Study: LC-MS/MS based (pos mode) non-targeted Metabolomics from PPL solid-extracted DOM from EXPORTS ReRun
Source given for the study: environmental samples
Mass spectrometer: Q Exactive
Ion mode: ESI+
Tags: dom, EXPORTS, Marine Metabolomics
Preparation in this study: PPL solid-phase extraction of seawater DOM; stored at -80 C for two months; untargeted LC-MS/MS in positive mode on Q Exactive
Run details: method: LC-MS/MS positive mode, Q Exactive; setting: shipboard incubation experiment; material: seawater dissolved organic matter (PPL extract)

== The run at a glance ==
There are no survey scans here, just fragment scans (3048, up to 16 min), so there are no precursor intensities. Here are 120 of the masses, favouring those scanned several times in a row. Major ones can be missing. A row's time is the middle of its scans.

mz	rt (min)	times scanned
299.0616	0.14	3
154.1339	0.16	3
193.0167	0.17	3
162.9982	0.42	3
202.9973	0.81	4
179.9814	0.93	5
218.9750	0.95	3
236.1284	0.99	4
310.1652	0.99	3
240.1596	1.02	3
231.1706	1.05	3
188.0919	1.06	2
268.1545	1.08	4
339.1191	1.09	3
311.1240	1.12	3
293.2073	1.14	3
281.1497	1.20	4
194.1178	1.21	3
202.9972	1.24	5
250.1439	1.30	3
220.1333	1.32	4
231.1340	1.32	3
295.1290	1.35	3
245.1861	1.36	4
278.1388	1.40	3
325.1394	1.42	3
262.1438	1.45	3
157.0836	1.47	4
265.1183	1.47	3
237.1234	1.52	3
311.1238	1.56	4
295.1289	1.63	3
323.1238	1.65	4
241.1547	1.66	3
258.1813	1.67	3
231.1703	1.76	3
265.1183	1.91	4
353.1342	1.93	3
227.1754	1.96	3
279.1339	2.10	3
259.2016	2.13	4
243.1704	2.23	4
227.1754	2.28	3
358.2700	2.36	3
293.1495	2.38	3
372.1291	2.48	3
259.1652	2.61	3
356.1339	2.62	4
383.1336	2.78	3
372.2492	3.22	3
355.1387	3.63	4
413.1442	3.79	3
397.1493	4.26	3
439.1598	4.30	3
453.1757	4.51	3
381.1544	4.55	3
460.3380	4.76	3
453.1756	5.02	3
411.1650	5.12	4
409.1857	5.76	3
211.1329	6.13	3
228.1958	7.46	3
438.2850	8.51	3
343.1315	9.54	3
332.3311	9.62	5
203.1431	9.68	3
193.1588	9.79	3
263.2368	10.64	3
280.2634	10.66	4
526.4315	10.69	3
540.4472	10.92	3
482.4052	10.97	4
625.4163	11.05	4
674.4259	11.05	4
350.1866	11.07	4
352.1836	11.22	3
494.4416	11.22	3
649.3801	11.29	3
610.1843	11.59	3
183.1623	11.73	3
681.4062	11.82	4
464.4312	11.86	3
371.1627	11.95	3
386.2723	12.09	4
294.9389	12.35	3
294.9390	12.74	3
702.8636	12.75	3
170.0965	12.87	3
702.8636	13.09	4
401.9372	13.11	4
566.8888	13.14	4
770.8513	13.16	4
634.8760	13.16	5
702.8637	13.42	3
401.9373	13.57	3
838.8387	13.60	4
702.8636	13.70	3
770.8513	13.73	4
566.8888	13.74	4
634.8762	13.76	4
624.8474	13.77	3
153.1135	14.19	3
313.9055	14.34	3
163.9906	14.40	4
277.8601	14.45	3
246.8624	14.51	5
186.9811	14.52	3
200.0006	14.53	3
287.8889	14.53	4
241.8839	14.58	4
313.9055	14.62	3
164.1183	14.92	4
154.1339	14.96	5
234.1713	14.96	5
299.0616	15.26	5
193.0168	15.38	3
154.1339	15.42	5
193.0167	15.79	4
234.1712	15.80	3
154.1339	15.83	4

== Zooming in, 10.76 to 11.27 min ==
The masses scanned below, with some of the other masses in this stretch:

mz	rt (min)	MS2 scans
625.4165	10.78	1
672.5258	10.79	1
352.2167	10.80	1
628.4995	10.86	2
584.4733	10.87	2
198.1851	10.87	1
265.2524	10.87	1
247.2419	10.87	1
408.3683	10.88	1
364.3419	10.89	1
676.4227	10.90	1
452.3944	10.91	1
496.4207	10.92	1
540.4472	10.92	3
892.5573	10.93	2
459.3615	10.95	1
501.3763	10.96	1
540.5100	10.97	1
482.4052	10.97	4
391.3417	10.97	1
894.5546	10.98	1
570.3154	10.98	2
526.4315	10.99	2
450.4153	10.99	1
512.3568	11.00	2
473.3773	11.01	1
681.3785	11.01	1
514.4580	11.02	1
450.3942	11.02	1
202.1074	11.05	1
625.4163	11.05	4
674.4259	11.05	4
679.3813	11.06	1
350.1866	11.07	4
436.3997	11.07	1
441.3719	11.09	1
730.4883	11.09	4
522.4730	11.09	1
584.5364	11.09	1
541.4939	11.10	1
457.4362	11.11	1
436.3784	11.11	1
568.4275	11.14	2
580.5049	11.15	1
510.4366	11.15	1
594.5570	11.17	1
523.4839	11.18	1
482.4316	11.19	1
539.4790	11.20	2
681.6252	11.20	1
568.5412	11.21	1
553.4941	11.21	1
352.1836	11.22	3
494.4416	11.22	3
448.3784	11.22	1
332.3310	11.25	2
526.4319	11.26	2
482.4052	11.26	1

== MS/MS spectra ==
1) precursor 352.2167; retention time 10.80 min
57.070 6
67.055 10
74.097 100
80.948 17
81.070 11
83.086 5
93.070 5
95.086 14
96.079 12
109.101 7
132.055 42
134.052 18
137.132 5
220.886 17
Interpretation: Fragments with one fitting formula: 109.101 C8H13+, 95.086 C7H11+, 93.070 C7H9+, 81.070 C6H9+, 74.097 C4H12N+, 67.055 C5H7+, 57.070 C4H9+.

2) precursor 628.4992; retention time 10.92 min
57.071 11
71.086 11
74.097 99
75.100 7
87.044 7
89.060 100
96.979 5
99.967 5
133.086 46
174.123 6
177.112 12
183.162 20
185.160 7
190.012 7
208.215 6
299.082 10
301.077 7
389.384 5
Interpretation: Best ion formula, uncertain: C32H70NO10+. Likely class: Organooxygen compounds.
Peak assignments:
  m/z 57.071 C4H9+
  m/z 71.086 C5H11+
  m/z 87.044 C4H7O2+
  m/z 89.060 C4H9O2+
  m/z 133.086 C6H13O3+
  m/z 177.112 C8H17O4+

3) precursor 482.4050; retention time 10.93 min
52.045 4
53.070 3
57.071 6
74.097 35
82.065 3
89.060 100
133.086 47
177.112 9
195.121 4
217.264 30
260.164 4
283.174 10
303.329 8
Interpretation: Ion formula C25H56NO7+; adduct and structure open. Likely class: Organooxygen compounds.
Peak assignments:
  m/z 57.071 C4H9+

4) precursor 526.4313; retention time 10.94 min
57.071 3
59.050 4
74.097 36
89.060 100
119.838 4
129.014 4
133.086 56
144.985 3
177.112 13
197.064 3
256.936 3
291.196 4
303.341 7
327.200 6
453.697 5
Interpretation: Best ion formula, uncertain: C27H60NO8+. Likely class: Organooxygen compounds.
Peak assignments:
  m/z 59.050 C3H7O+

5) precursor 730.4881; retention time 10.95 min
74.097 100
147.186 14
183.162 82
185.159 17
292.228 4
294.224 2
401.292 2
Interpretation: Fragments with one fitting formula: 74.097 C4H12N+. Candidate ion formulas, none certain: C42H68NO9+, score 0.50.

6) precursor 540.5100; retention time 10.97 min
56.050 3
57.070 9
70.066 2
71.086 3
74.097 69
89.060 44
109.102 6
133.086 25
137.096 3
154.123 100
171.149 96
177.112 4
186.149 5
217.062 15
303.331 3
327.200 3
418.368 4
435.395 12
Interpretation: Fragments with one fitting formula: 171.149 C9H19N2O+, 154.123 C9H16NO+, 133.086 C6H13O3+, 109.102 C8H13+, 89.060 C4H9O2+, 74.097 C4H12N+, 57.070 C4H9+.

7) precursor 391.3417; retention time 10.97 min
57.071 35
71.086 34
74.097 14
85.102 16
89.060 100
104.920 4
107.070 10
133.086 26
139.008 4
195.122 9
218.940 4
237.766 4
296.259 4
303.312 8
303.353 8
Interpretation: Tentatively 2-[2-[2-(2-tetradecoxyethoxy)ethoxy]ethoxy]ethanol, CCCCCCCCCCCCCCOCCOCCOCCOCCO or a related isomer (C22H46O5, [M+H]+). Likely class: Organooxygen compounds.
Peak assignments:
  m/z 57.071 C4H9+
  m/z 71.086 C5H11+
  m/z 85.102 C6H13+
  m/z 107.070 C4H11O3+
  m/z 195.122 C8H19O5+ (loss of C14H28)

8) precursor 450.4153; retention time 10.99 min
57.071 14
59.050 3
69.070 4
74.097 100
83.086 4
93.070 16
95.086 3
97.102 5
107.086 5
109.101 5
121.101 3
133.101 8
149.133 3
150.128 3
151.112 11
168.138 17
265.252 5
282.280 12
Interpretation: Fragments with one fitting formula: 168.138 C10H18NO+, 93.070 C7H9+, 74.097 C4H12N+.

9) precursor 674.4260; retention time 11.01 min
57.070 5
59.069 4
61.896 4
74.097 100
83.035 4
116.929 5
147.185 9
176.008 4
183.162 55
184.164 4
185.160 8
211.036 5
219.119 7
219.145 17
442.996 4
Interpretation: Fragments with one fitting formula: 74.097 C4H12N+, 57.070 C4H9+.

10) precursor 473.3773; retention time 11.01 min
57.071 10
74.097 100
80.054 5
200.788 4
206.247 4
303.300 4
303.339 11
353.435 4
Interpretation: Fragments with one fitting formula: 74.097 C4H12N+. Candidate ion formulas, none certain: C26H53N2O3S+, score 0.13.

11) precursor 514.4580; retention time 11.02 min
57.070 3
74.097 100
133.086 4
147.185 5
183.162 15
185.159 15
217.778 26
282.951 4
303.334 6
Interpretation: Fragments with one fitting formula: 74.097 C4H12N+. Candidate ion formulas, none certain: C29H60N3O4+, score 0.09.

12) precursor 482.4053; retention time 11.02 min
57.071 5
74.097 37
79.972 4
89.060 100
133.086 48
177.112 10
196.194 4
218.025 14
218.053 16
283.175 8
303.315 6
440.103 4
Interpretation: Ion formula C25H56NO7+; adduct and structure open. Likely class: Organooxygen compounds.
Peak assignments:
  m/z 57.071 C4H9+

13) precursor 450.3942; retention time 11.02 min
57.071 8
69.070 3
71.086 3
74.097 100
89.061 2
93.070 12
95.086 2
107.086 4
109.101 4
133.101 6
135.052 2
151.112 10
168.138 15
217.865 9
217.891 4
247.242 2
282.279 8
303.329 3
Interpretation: Best ion formula, uncertain: C28H52NO3+.
Peak assignments:
  m/z 57.071 C4H9+
  m/z 74.097 C4H12N+
  m/z 93.070 C7H9+
  m/z 109.101 C8H13+
  m/z 133.101 C10H13+
  m/z 151.112 C10H15O+
  m/z 168.138 C10H18NO+
  m/z 282.279 C18H36NO+ (loss of C10H16O2)

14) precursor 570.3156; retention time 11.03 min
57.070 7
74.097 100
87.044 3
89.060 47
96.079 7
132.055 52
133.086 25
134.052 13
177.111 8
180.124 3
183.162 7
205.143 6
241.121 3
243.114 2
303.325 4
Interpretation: Fragments with one fitting formula: 133.086 C6H13O3+, 89.060 C4H9O2+, 74.097 C4H12N+, 57.070 C4H9+.

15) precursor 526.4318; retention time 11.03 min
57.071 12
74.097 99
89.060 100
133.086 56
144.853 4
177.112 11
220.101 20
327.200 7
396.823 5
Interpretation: Ion formula C27H60NO8+; adduct and structure open. Likely class: Organooxygen compounds.
Peak assignments:
  m/z 57.071 C4H9+

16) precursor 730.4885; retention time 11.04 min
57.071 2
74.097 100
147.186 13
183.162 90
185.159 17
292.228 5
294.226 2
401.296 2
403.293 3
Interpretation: Candidate ion formulas, none certain: C42H68NO9+, score 0.52. The first would be C42H67NO9 as [M+H]+. Assuming C42H68NO9+: peaks explained: 292.228 C18H30NO2+, 74.097 C4H12N+.

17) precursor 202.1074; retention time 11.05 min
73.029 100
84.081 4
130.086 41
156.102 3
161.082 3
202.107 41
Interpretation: Ion formula C9H16NO4+; adduct and structure open. Likely class: Carboxylic acids and derivatives.
Peak assignments:
  m/z 73.029 C3H5O2+ (loss of C6H11NO2)
  m/z 130.086 C6H12NO2+ (loss of C3H4O2)
  m/z 202.107 C9H16NO4+ precursor

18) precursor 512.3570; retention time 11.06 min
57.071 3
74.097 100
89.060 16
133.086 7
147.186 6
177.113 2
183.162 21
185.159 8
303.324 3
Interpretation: Fragments with one fitting formula: 133.086 C6H13O3+, 89.060 C4H9O2+, 74.097 C4H12N+. Candidate ion formulas, none certain: C28H50NO7+, score 0.27.

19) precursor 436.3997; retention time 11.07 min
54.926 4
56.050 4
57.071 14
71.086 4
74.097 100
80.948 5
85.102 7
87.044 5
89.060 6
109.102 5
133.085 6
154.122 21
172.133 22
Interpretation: Ion formula C24H54NO5+; adduct and structure open. Likely class: Organooxygen compounds. A better scan would help confirm this.
Peak assignments:
  m/z 57.071 C4H9+
  m/z 85.102 C6H13+
  m/z 87.044 C4H7O2+
  m/z 109.102 C8H13+
  m/z 154.122 C9H16NO+
  m/z 172.133 C9H18NO2+

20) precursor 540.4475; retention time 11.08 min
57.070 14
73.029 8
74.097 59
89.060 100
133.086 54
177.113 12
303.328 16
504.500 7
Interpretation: Ion formula C28H62NO8+; adduct and structure open. Likely class: Organooxygen compounds.
Peak assignments:
  m/z 57.070 C4H9+
  m/z 73.029 C3H5O2+

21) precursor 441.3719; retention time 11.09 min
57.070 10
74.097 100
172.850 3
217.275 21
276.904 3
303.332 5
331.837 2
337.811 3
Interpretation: Fragments with one fitting formula: 74.097 C4H12N+, 57.070 C4H9+.

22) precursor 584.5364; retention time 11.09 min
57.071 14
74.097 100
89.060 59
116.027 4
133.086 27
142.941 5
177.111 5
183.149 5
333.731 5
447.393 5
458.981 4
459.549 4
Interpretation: Fragments with one fitting formula: 133.086 C6H13O3+, 89.060 C4H9O2+, 74.097 C4H12N+.

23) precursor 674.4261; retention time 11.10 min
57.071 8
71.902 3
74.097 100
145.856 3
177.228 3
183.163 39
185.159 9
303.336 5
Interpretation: Fragments with one fitting formula: 74.097 C4H12N+. Candidate ion formulas, none certain: C38H60NO9+, score 0.36.

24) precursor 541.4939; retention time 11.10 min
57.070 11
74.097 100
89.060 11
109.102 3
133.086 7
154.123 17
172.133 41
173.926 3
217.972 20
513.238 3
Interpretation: Best formula C32H64N2O4 as [M+H]+; not identified further.
Peak assignments:
  m/z 57.070 C4H9+
  m/z 74.097 C4H12N+
  m/z 154.123 C9H16NO+
  m/z 172.133 C9H18NO2+

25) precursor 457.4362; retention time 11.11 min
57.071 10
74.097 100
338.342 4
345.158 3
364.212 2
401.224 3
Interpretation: Candidate ion formulas, none certain: C27H57N2O3+, score 0.58. The first would be C27H56N2O3 as [M+H]+. Assuming C27H57N2O3+: assigned ions: 338.342 C22H44NO+, 74.097 C4H12N+, 57.071 C4H9+.

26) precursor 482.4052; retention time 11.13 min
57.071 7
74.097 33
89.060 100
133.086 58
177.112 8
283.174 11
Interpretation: Ion formula C25H56NO7+; adduct and structure open. Likely class: Organooxygen compounds.
Peak assignments:
  m/z 57.071 C4H9+

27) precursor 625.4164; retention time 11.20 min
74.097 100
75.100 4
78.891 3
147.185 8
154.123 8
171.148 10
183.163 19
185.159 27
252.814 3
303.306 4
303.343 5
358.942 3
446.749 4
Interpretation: Fragments with one fitting formula: 154.123 C9H16NO+, 74.097 C4H12N+.

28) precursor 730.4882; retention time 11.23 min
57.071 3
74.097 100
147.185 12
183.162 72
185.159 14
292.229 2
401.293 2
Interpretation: Fragments with one fitting formula: 74.097 C4H12N+. Candidate ion formulas, none certain: C42H68NO9+, score 0.50.

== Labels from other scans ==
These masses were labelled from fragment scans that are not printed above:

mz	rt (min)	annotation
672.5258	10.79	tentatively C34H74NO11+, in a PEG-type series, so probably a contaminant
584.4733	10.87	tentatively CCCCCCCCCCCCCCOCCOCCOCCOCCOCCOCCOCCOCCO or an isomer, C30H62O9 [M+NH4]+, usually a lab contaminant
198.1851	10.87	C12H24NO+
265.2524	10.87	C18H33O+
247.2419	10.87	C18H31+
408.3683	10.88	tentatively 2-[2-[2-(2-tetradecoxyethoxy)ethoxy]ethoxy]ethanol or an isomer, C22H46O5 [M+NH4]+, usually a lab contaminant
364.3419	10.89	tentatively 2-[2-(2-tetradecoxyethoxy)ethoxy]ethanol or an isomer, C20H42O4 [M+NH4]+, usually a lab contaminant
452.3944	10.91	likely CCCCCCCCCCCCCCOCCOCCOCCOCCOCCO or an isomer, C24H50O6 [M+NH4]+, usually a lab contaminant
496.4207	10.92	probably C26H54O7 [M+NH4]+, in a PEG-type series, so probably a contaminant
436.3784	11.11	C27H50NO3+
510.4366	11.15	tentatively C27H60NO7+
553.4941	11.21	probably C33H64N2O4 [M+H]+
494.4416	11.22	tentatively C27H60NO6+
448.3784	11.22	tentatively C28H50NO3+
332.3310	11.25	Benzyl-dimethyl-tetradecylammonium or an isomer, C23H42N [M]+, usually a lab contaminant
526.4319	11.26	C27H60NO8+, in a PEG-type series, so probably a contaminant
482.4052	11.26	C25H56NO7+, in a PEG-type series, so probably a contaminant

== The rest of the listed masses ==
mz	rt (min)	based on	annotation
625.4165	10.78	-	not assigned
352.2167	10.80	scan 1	not assigned
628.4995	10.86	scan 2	tentatively C32H70NO10+, in a PEG-type series, so probably a contaminant
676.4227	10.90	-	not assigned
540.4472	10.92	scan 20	C28H62NO8+, in a PEG-type series, so probably a contaminant
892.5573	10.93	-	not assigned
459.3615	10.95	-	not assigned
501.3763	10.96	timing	probably [M+Na]+ of the molecule that gives 496.4207 (C26H54O7), in a PEG-type series, so probably a contaminant
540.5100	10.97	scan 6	not assigned
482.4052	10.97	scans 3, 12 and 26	C25H56NO7+, in a PEG-type series, so probably a contaminant
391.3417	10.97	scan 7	tentatively 2-[2-[2-(2-tetradecoxyethoxy)ethoxy]ethoxy]ethanol or an isomer, C22H46O5 [M+H]+, usually a lab contaminant
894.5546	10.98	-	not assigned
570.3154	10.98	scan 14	not assigned
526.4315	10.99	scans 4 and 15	tentatively C27H60NO8+, in a PEG-type series, so probably a contaminant
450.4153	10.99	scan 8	not assigned
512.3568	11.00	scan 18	not assigned
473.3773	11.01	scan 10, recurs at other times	not assigned (perhaps background, or a peak's tail)
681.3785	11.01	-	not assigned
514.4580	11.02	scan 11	not assigned
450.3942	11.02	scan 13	tentatively C28H52NO3+
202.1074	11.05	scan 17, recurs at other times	C9H16NO4+ (perhaps background, or a peak's tail)
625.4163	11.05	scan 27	not assigned
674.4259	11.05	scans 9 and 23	not assigned
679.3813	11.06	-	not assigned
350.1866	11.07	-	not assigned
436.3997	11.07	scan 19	probably C24H54NO5+
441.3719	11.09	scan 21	not assigned
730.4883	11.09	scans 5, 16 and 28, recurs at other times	not assigned (perhaps background, or a peak's tail)
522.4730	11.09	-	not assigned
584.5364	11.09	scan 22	not assigned
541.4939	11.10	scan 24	probably C32H64N2O4 [M+H]+
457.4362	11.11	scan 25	not assigned
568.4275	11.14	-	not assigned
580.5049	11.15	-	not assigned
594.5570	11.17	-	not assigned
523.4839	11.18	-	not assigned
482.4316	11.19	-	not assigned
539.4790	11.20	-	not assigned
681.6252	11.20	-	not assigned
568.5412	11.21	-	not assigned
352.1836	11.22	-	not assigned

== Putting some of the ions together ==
- At 10.92 min, 2 masses probably come from one molecule, C26H54O7, in a PEG-type series, so probably a contaminant: 496.4207 [M+NH4]+ and 501.3763 [M+Na]+.